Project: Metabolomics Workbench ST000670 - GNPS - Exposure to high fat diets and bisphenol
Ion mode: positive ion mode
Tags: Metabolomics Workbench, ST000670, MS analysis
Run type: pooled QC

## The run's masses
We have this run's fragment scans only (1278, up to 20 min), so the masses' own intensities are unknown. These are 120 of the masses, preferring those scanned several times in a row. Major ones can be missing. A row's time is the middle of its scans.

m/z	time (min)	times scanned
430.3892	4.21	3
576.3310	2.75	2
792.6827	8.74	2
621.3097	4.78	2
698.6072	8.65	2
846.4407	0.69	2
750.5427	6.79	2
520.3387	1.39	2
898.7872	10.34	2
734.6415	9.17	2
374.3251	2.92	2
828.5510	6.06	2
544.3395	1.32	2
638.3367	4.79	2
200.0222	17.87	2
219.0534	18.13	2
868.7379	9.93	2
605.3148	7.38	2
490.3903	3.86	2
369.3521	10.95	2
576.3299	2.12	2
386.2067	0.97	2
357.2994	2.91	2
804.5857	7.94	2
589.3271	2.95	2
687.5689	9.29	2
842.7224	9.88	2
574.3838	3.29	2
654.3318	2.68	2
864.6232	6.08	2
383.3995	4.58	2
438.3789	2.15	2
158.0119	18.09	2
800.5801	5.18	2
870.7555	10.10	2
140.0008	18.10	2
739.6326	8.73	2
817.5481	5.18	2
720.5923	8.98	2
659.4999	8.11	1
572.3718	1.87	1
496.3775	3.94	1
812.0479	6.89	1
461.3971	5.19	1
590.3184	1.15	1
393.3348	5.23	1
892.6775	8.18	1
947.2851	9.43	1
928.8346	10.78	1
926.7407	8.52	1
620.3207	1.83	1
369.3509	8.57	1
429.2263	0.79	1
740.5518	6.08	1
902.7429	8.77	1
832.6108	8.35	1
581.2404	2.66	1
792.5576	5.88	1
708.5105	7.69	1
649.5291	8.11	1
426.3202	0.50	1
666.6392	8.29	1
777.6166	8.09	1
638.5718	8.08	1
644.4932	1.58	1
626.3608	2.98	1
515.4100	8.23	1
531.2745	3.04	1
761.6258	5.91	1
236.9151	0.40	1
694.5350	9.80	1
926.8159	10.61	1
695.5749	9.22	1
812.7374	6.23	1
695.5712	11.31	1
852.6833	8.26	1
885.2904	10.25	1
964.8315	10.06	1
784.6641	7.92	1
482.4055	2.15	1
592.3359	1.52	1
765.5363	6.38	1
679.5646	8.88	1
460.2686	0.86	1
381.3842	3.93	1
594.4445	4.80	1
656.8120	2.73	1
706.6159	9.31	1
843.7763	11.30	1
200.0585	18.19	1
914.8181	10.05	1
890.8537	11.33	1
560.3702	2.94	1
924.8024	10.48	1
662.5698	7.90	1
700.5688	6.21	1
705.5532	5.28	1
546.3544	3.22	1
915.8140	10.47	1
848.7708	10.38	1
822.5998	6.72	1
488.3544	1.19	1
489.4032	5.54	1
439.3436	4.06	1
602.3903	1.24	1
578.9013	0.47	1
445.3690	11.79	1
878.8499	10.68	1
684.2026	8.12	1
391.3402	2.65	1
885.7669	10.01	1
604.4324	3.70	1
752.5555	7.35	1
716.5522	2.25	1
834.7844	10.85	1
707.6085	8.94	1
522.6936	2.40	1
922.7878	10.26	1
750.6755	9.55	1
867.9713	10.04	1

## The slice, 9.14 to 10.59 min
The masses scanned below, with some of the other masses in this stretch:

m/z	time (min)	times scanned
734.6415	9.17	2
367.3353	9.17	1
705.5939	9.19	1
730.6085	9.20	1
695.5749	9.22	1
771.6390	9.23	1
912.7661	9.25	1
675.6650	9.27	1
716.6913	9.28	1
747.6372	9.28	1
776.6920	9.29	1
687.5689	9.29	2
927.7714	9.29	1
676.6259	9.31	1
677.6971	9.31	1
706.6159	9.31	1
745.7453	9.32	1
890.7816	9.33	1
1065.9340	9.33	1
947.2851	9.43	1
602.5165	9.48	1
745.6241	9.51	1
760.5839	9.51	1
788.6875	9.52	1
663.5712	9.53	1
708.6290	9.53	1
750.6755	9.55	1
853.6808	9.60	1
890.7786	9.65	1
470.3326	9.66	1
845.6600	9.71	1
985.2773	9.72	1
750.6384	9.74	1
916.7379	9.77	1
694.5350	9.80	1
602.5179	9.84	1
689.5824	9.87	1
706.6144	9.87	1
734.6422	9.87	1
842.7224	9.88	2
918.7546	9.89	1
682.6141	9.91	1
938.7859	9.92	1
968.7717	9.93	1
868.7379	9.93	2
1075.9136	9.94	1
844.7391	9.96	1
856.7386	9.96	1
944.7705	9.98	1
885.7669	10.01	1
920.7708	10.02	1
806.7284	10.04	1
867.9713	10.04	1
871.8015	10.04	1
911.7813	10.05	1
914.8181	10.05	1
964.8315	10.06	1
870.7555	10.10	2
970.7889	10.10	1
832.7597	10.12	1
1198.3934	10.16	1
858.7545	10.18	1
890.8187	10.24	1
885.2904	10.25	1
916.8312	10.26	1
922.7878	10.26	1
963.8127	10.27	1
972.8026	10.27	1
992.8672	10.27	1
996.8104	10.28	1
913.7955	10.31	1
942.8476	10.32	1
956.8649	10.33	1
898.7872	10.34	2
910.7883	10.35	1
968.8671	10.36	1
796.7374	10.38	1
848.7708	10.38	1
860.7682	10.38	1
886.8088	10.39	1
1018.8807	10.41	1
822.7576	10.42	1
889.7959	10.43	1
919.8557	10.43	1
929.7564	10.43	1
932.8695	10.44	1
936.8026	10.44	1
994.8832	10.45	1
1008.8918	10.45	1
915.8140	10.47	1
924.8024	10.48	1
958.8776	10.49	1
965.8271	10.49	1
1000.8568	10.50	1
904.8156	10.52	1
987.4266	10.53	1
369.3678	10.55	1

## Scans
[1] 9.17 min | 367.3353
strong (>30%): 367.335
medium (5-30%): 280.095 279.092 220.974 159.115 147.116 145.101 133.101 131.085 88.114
Ion formula probably C27H43+. (p = 0.69).
Annotated peaks:
- 367.335 = C27H43+ precursor
- 159.115 = C12H15+
- 147.116 = C11H15+
- 145.101 = C11H13+
- 133.101 = C10H13+
- 131.085 = C10H11+
Chance of each structure:
- 8% CC(C)CCCC(C)C1CCC2C3=CC=C4C=CCCC4(C)C3CCC21C as [M+H]+
- 6% 4beta-hydroxy-cholesterol (LMST01010014), CC(C)CCCC(C)C1CCC2C3CC=C4C(O)C(O)CCC4(C)C3CCC12C as [M+H-2H2O]+
- 5% 7alpha-Hydroxycholesterol, CC(C)CCCC(C)C1CCC2C3C(O)C=C4CC(O)CCC4(C)C3CCC12C as [M+H-2H2O]+
- 81% not listed

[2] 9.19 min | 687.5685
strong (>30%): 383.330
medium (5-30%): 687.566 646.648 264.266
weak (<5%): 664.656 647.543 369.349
Tentative formulas, best first: C47H75O3+ 0.18. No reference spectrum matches.

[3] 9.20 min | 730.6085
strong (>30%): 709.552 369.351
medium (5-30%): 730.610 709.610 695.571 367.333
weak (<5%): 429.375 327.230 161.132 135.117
Likely the lipid CE 22:6;O (C49H76O3, [M+NH4]+). (p = 0.82).
Annotated peaks:
- 730.610 = C49H80NO3+ precursor
- 695.571 = C49H75O2+
- 369.351 = C27H45+
- 367.333 = C27H43+

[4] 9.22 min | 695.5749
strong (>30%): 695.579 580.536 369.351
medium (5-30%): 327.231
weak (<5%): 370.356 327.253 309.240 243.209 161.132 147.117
Comes out with scan 3, and together they fit one molecule, C49H76O3, as [M+NH4]+ there and [M+H-H2O]+ here. Without that clue: Reads as inorganic or metal-containing ion. This scan alone may not settle the call. (p = 0.78)

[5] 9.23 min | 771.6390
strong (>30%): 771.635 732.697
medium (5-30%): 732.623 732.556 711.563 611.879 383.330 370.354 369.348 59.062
Ion formula probably C44H88N2O6P+. This scan alone may not settle the call.

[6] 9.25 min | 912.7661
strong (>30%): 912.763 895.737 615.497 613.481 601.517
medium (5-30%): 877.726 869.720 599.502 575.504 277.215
Ion formula probably C57H102NO7+.
Annotated peaks:
- 912.763 = C57H102NO7+ precursor
- 895.737 = C57H99O7+
- 877.726 = C57H97O6+
- 869.720 = C55H97O7+
- 615.497 = C39H67O5+
- 613.481 = C39H65O5+
- 601.517 = C39H69O4+
- 599.502 = C39H67O4+
- 575.504 = C37H67O4+
- 277.215 = C18H29O2+

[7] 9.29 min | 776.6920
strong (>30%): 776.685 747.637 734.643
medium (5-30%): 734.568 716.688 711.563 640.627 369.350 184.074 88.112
Neutral losses: C3H6 to 734.643. Fragments with one fitting formula: 88.112 C5H14N+. Formula: undetermined. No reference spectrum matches.

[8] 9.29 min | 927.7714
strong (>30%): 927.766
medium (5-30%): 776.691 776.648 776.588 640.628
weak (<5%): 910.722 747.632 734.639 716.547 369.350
Ion formula probably C57H103N2O7+. This ion alone may not settle the call. (p = 0.66).
Annotated peaks:
- 927.766 = C57H103N2O7+ precursor
- 776.691 = C52H90NO3+
- 734.639 = C49H84NO3+
- 716.547 = C43H74NO7+
- 640.628 = C40H82NO4+

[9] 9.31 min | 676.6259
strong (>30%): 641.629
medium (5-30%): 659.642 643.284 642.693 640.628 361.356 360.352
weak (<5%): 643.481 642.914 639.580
Reads as inorganic or metal-containing ion. (p = 0.80)

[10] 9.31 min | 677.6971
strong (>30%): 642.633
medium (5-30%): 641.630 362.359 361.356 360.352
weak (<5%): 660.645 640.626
Reads as inorganic or metal-containing ion. (p = 0.80)

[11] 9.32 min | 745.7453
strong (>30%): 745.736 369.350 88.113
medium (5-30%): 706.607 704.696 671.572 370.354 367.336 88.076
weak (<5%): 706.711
Fragments with one fitting formula: 88.113 C5H14N+, 88.076 C4H10NO+. Formula: undetermined. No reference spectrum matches.

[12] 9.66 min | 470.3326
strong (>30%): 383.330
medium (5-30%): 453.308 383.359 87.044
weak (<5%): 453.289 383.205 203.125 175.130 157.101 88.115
Neutral losses: NH3 to 453.308. Fragments with one fitting formula: 87.044 C4H7O2+. Formula: undetermined. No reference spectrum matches.

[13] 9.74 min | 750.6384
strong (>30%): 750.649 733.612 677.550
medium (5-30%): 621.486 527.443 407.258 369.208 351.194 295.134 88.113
Neutral losses: NH3 to 733.612. Tentative formulas, best first: C49H84NO4+ 0.79. If C49H84NO4+: fragment formulas: 733.612 C49H81O4+, 677.550 C45H73O4+, 621.486 C41H65O4+, 527.443 C35H59O3+, 407.258 C27H35O3+, 351.194 C23H27O3+, 295.134 C19H19O3+. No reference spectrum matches.

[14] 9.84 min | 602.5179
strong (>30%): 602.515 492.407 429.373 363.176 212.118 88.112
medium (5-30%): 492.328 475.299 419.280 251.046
Fragments with one fitting formula: 88.112 C5H14N+. Tentative formulas, best first: C38H68NO4+ 0.15. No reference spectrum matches.

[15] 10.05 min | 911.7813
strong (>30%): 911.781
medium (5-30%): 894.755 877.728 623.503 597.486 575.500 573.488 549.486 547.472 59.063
Composition C57H103N2O6+; not identified further. This ion alone may not settle the call. (p = 0.95).
Annotated peaks:
- 911.781 = C57H103N2O6+ precursor
- 894.755 = C57H100NO6+

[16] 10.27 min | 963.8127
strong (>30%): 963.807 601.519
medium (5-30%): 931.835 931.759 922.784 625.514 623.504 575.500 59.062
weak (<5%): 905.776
Composition C61H107N2O6+; not identified further. This ion alone may not settle the call. (p = 0.95).
Annotated peaks:
- 963.807 = C61H107N2O6+ precursor
- 922.784 = C59H104NO6+
- 905.776 = C58H101N2O5+

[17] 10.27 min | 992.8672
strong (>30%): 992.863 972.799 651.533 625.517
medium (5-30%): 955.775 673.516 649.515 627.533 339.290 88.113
Ion formula probably C64H114NO6+. (p = 0.77).
Annotated peaks:
- 992.863 = C64H114NO6+ precursor
- 651.533 = C43H71O4+
- 649.515 = C43H69O4+
- 627.533 = C41H71O4+
- 625.517 = C41H69O4+
- 339.290 = C21H39O3+

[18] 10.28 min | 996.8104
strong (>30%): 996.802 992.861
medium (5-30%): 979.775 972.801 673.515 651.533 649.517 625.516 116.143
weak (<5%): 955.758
Ion formula probably C65H106NO6+. This scan alone may not settle the call.

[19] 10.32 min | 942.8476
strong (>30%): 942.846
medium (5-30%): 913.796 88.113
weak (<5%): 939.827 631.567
Ion formula probably C60H112NO6+. This scan alone may not settle the call. (p = 0.70)

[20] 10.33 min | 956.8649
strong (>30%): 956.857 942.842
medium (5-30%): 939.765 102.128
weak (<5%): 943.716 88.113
Ion formula probably C61H114NO6+. This scan alone may not settle the call. (p = 0.87).
Annotated peaks:
- 956.857 = C61H114NO6+ precursor
- 942.842 = C60H112NO6+

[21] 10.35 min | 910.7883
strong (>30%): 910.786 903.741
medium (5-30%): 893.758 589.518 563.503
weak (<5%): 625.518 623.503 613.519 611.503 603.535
[M+NH4]+ of TG 55:6, C58H100O6 (rule-based lipid annotation).
Annotated peaks:
- 910.786 = C58H104NO6+ precursor
- 893.758 = C58H101O6+
- 625.518 = C41H69O4+
- 623.503 = C41H67O4+
- 613.519 = C40H69O4+
- 611.503 = C40H67O4+
- 603.535 = C39H71O4+
- 589.518 = C38H69O4+
- 563.503 = C36H67O4+

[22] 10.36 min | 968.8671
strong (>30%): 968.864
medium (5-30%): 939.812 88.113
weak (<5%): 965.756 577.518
Ion formula probably C62H114NO6+. This scan alone may not settle the call. (p = 0.77).
Annotated peaks:
- 968.864 = C62H114NO6+ precursor
- 577.518 = C37H69O4+

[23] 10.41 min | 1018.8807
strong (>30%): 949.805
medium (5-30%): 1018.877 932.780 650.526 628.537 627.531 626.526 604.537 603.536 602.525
Ion formula probably C66H116NO6+. (p = 0.76). Likely class: Glycerolipids.
Annotated peaks:
- 1018.877 = C66H116NO6+ precursor
- 627.531 = C41H71O4+
- 603.536 = C39H71O4+
- 602.525 = C42H68NO+

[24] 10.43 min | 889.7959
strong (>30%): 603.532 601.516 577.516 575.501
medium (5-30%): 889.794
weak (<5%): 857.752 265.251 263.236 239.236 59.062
Composition C55H105N2O6+; not identified further. This ion alone may not settle the call. (p = 0.92).
Annotated peaks:
- 889.794 = C55H105N2O6+ precursor
- 265.251 = C18H33O+

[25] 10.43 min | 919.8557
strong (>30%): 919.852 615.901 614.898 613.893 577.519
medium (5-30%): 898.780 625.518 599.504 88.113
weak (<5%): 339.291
Ion formula probably C58H112NO6+. What was isolated is the M+1 isotope of that ion.

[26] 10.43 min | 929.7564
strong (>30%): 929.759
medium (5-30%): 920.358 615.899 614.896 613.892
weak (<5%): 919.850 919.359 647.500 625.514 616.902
Composition C59H102NaO6+; not identified further. This ion alone may not settle the call.

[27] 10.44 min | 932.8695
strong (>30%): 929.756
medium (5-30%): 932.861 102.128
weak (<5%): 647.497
Ion formula probably C59H114NO6+. This scan alone may not settle the call. Some main peaks are unassigned, so the spectrum may be mixed.

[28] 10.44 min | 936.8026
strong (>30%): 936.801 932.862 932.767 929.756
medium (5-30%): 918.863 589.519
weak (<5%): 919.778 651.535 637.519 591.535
Ion formula probably C60H106NO6+. Some main peaks are unassigned, so the spectrum may be mixed.

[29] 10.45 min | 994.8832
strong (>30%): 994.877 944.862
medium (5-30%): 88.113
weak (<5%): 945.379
Ion formula probably C64H116NO6+. (p = 0.79).
Annotated peaks:
- 994.877 = C64H116NO6+ precursor
- 944.862 = C60H114NO6+

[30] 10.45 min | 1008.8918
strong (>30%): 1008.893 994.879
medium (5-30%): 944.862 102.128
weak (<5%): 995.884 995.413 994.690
Ion formula probably C65H118NO6+. This scan alone may not settle the call. (p = 0.77).
Annotated peaks:
- 1008.893 = C65H118NO6+ precursor
- 994.879 = C64H116NO6+
- 944.862 = C60H114NO6+

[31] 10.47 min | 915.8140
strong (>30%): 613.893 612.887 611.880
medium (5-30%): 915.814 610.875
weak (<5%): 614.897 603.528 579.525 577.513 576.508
Composition C57H107N2O6+; not identified further. This ion alone may not settle the call. Some main peaks are unassigned, so the spectrum may be mixed.

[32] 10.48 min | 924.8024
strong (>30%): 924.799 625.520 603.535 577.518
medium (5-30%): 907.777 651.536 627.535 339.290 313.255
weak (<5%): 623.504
Level 3: TG 56:6 | C59H102O6 | [M+NH4]+. Only the total of carbons and double bonds is known.
Annotated peaks:
- 924.799 = C59H106NO6+ precursor
- 907.777 = C59H103O6+
- 651.536 = C43H71O4+
- 627.535 = C41H71O4+
- 625.520 = C41H69O4+
- 623.504 = C41H67O4+
- 603.535 = C39H71O4+
- 577.518 = C37H69O4+
- 339.290 = C21H39O3+
- 313.255 = C22H33O+

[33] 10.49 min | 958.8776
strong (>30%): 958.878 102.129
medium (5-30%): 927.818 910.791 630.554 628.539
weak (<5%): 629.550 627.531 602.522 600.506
Ion formula probably C61H116NO6+. (p = 0.76).
Annotated peaks:
- 958.878 = C61H116NO6+ precursor
- 629.550 = C41H73O4+

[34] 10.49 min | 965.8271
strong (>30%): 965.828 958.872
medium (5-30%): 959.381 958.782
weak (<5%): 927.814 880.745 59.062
Composition C61H109N2O6+; not identified further. This ion alone may not settle the call. Some main peaks are unassigned, so the spectrum may be mixed.

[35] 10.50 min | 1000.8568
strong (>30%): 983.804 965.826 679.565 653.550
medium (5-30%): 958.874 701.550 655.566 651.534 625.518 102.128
Ion formula probably C60H115NNaO8+. This ion alone may not settle the call. (p = 0.58).
Annotated peaks:
- 655.566 = C41H76NaO4+
- 653.550 = C41H74NaO4+
- 625.518 = C39H70NaO4+
- 102.128 = C6H16N+

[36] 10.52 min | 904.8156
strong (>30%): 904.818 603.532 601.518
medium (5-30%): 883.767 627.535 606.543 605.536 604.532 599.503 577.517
Formula: undetermined. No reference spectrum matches. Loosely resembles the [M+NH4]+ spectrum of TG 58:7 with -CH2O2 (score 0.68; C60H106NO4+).

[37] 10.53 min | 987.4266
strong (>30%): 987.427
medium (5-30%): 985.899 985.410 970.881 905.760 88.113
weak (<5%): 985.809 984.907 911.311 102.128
Fragments with one fitting formula: 102.128 C6H16N+, 88.113 C5H14N+. Formula: undetermined. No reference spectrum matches.

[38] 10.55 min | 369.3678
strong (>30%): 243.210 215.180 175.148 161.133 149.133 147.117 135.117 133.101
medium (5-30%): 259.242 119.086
Fragments with one fitting formula: 161.133 C12H17+, 149.133 C11H17+, 147.117 C11H15+, 135.117 C10H15+, 133.101 C10H13+, 119.086 C9H11+. Formula: undetermined. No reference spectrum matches.

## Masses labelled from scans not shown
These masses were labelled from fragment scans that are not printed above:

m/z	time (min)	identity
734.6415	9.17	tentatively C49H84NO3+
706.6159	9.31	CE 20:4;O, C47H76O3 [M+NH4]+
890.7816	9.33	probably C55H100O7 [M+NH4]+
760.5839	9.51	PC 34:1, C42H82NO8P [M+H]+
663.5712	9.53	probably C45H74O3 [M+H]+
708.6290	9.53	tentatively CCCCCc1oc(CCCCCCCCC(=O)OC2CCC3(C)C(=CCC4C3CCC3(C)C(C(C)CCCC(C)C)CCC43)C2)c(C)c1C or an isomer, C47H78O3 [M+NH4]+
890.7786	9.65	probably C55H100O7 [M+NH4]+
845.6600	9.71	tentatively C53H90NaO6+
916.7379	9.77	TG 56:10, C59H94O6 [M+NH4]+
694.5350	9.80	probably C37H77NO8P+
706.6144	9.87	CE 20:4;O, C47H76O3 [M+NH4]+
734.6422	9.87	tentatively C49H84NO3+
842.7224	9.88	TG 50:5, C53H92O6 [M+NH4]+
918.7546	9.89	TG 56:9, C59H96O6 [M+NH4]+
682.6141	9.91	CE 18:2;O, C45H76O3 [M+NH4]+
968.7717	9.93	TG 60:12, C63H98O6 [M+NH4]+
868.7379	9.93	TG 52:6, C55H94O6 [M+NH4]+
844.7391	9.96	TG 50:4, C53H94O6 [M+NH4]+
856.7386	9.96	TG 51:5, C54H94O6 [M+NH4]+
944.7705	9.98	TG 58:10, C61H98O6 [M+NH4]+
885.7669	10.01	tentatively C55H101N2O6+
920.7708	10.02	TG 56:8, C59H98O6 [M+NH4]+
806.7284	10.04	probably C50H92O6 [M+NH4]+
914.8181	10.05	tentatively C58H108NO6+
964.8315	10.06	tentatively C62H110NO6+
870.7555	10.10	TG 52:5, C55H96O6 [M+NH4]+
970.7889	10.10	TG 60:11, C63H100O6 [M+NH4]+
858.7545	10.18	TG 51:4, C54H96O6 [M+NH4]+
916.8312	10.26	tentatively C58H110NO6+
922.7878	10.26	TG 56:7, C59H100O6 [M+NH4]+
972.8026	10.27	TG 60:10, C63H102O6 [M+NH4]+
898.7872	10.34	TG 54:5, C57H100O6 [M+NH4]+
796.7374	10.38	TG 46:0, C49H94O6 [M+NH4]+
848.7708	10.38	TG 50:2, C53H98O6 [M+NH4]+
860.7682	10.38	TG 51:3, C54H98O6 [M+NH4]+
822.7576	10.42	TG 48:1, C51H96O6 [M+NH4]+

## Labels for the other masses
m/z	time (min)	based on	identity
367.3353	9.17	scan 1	tentatively C27H43+
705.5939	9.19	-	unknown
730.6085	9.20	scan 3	likely CE 22:6;O, C49H76O3 [M+NH4]+
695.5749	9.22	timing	probably [M+H-H2O]+ of the molecule that gives 730.6085 (likely CE 22:6;O)
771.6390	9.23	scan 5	tentatively C44H88N2O6P+
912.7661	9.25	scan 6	tentatively C57H102NO7+
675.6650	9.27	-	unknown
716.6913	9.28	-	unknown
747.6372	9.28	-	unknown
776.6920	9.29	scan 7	unknown
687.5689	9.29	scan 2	unknown
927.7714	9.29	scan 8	tentatively C57H103N2O7+
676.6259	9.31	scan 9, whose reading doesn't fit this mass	unknown
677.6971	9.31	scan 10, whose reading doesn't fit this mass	unknown
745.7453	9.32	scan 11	unknown
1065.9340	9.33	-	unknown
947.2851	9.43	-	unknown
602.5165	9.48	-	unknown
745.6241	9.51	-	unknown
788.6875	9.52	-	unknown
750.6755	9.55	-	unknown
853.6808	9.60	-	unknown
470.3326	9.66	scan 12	unknown
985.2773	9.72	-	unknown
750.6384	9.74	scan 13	unknown
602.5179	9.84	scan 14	unknown
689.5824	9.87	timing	probably [M+H]+ of the molecule that gives 706.6144 (CE 20:4;O)
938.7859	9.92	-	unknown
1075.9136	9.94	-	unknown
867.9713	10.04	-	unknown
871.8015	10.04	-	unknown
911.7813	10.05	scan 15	probably C57H103N2O6+
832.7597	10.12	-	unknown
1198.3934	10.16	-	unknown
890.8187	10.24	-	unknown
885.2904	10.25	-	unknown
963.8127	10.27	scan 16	probably C61H107N2O6+
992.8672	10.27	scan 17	tentatively C64H114NO6+
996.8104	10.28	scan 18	tentatively C65H106NO6+
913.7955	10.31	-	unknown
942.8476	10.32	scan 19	tentatively C60H112NO6+
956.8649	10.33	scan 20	tentatively C61H114NO6+
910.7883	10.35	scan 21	TG 55:6, C58H100O6 [M+NH4]+
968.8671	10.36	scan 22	tentatively C62H114NO6+
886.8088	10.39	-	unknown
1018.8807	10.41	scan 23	tentatively C66H116NO6+
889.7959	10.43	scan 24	probably C55H105N2O6+
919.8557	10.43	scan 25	perhaps an isotope peak of C58H112NO6+
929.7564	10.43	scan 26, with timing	probably [M+Na]+ of the molecule that gives 924.8024 (TG 56:6)
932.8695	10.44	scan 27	tentatively C59H114NO6+ (the spectrum may be mixed)
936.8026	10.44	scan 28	tentatively C60H106NO6+ (the spectrum may be mixed)
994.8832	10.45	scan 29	tentatively C64H116NO6+
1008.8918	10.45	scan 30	tentatively C65H118NO6+
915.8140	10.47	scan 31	probably C57H107N2O6+ (the spectrum may be mixed)
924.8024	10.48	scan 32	TG 56:6, C59H102O6 [M+NH4]+
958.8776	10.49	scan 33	tentatively C61H116NO6+
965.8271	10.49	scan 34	probably C61H109N2O6+ (the spectrum may be mixed)
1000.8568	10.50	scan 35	tentatively C60H115NNaO8+
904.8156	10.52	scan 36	unknown
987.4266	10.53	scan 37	unknown
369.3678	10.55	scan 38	unknown

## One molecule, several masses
- At 9.20 min, 2 masses probably come from one molecule, likely CE 22:6;O (C49H76O3): 730.6085 [M+NH4]+ and 695.5749 [M+H-H2O]+.
- At 9.87 min, 2 masses probably come from one molecule, CE 20:4;O (C47H76O3): 706.6144 [M+NH4]+ and 689.5824 [M+H]+.
- At 10.48 min, 2 masses probably come from one molecule, TG 56:6 (C59H102O6): 924.8024 [M+NH4]+ and 929.7564 [M+Na]+.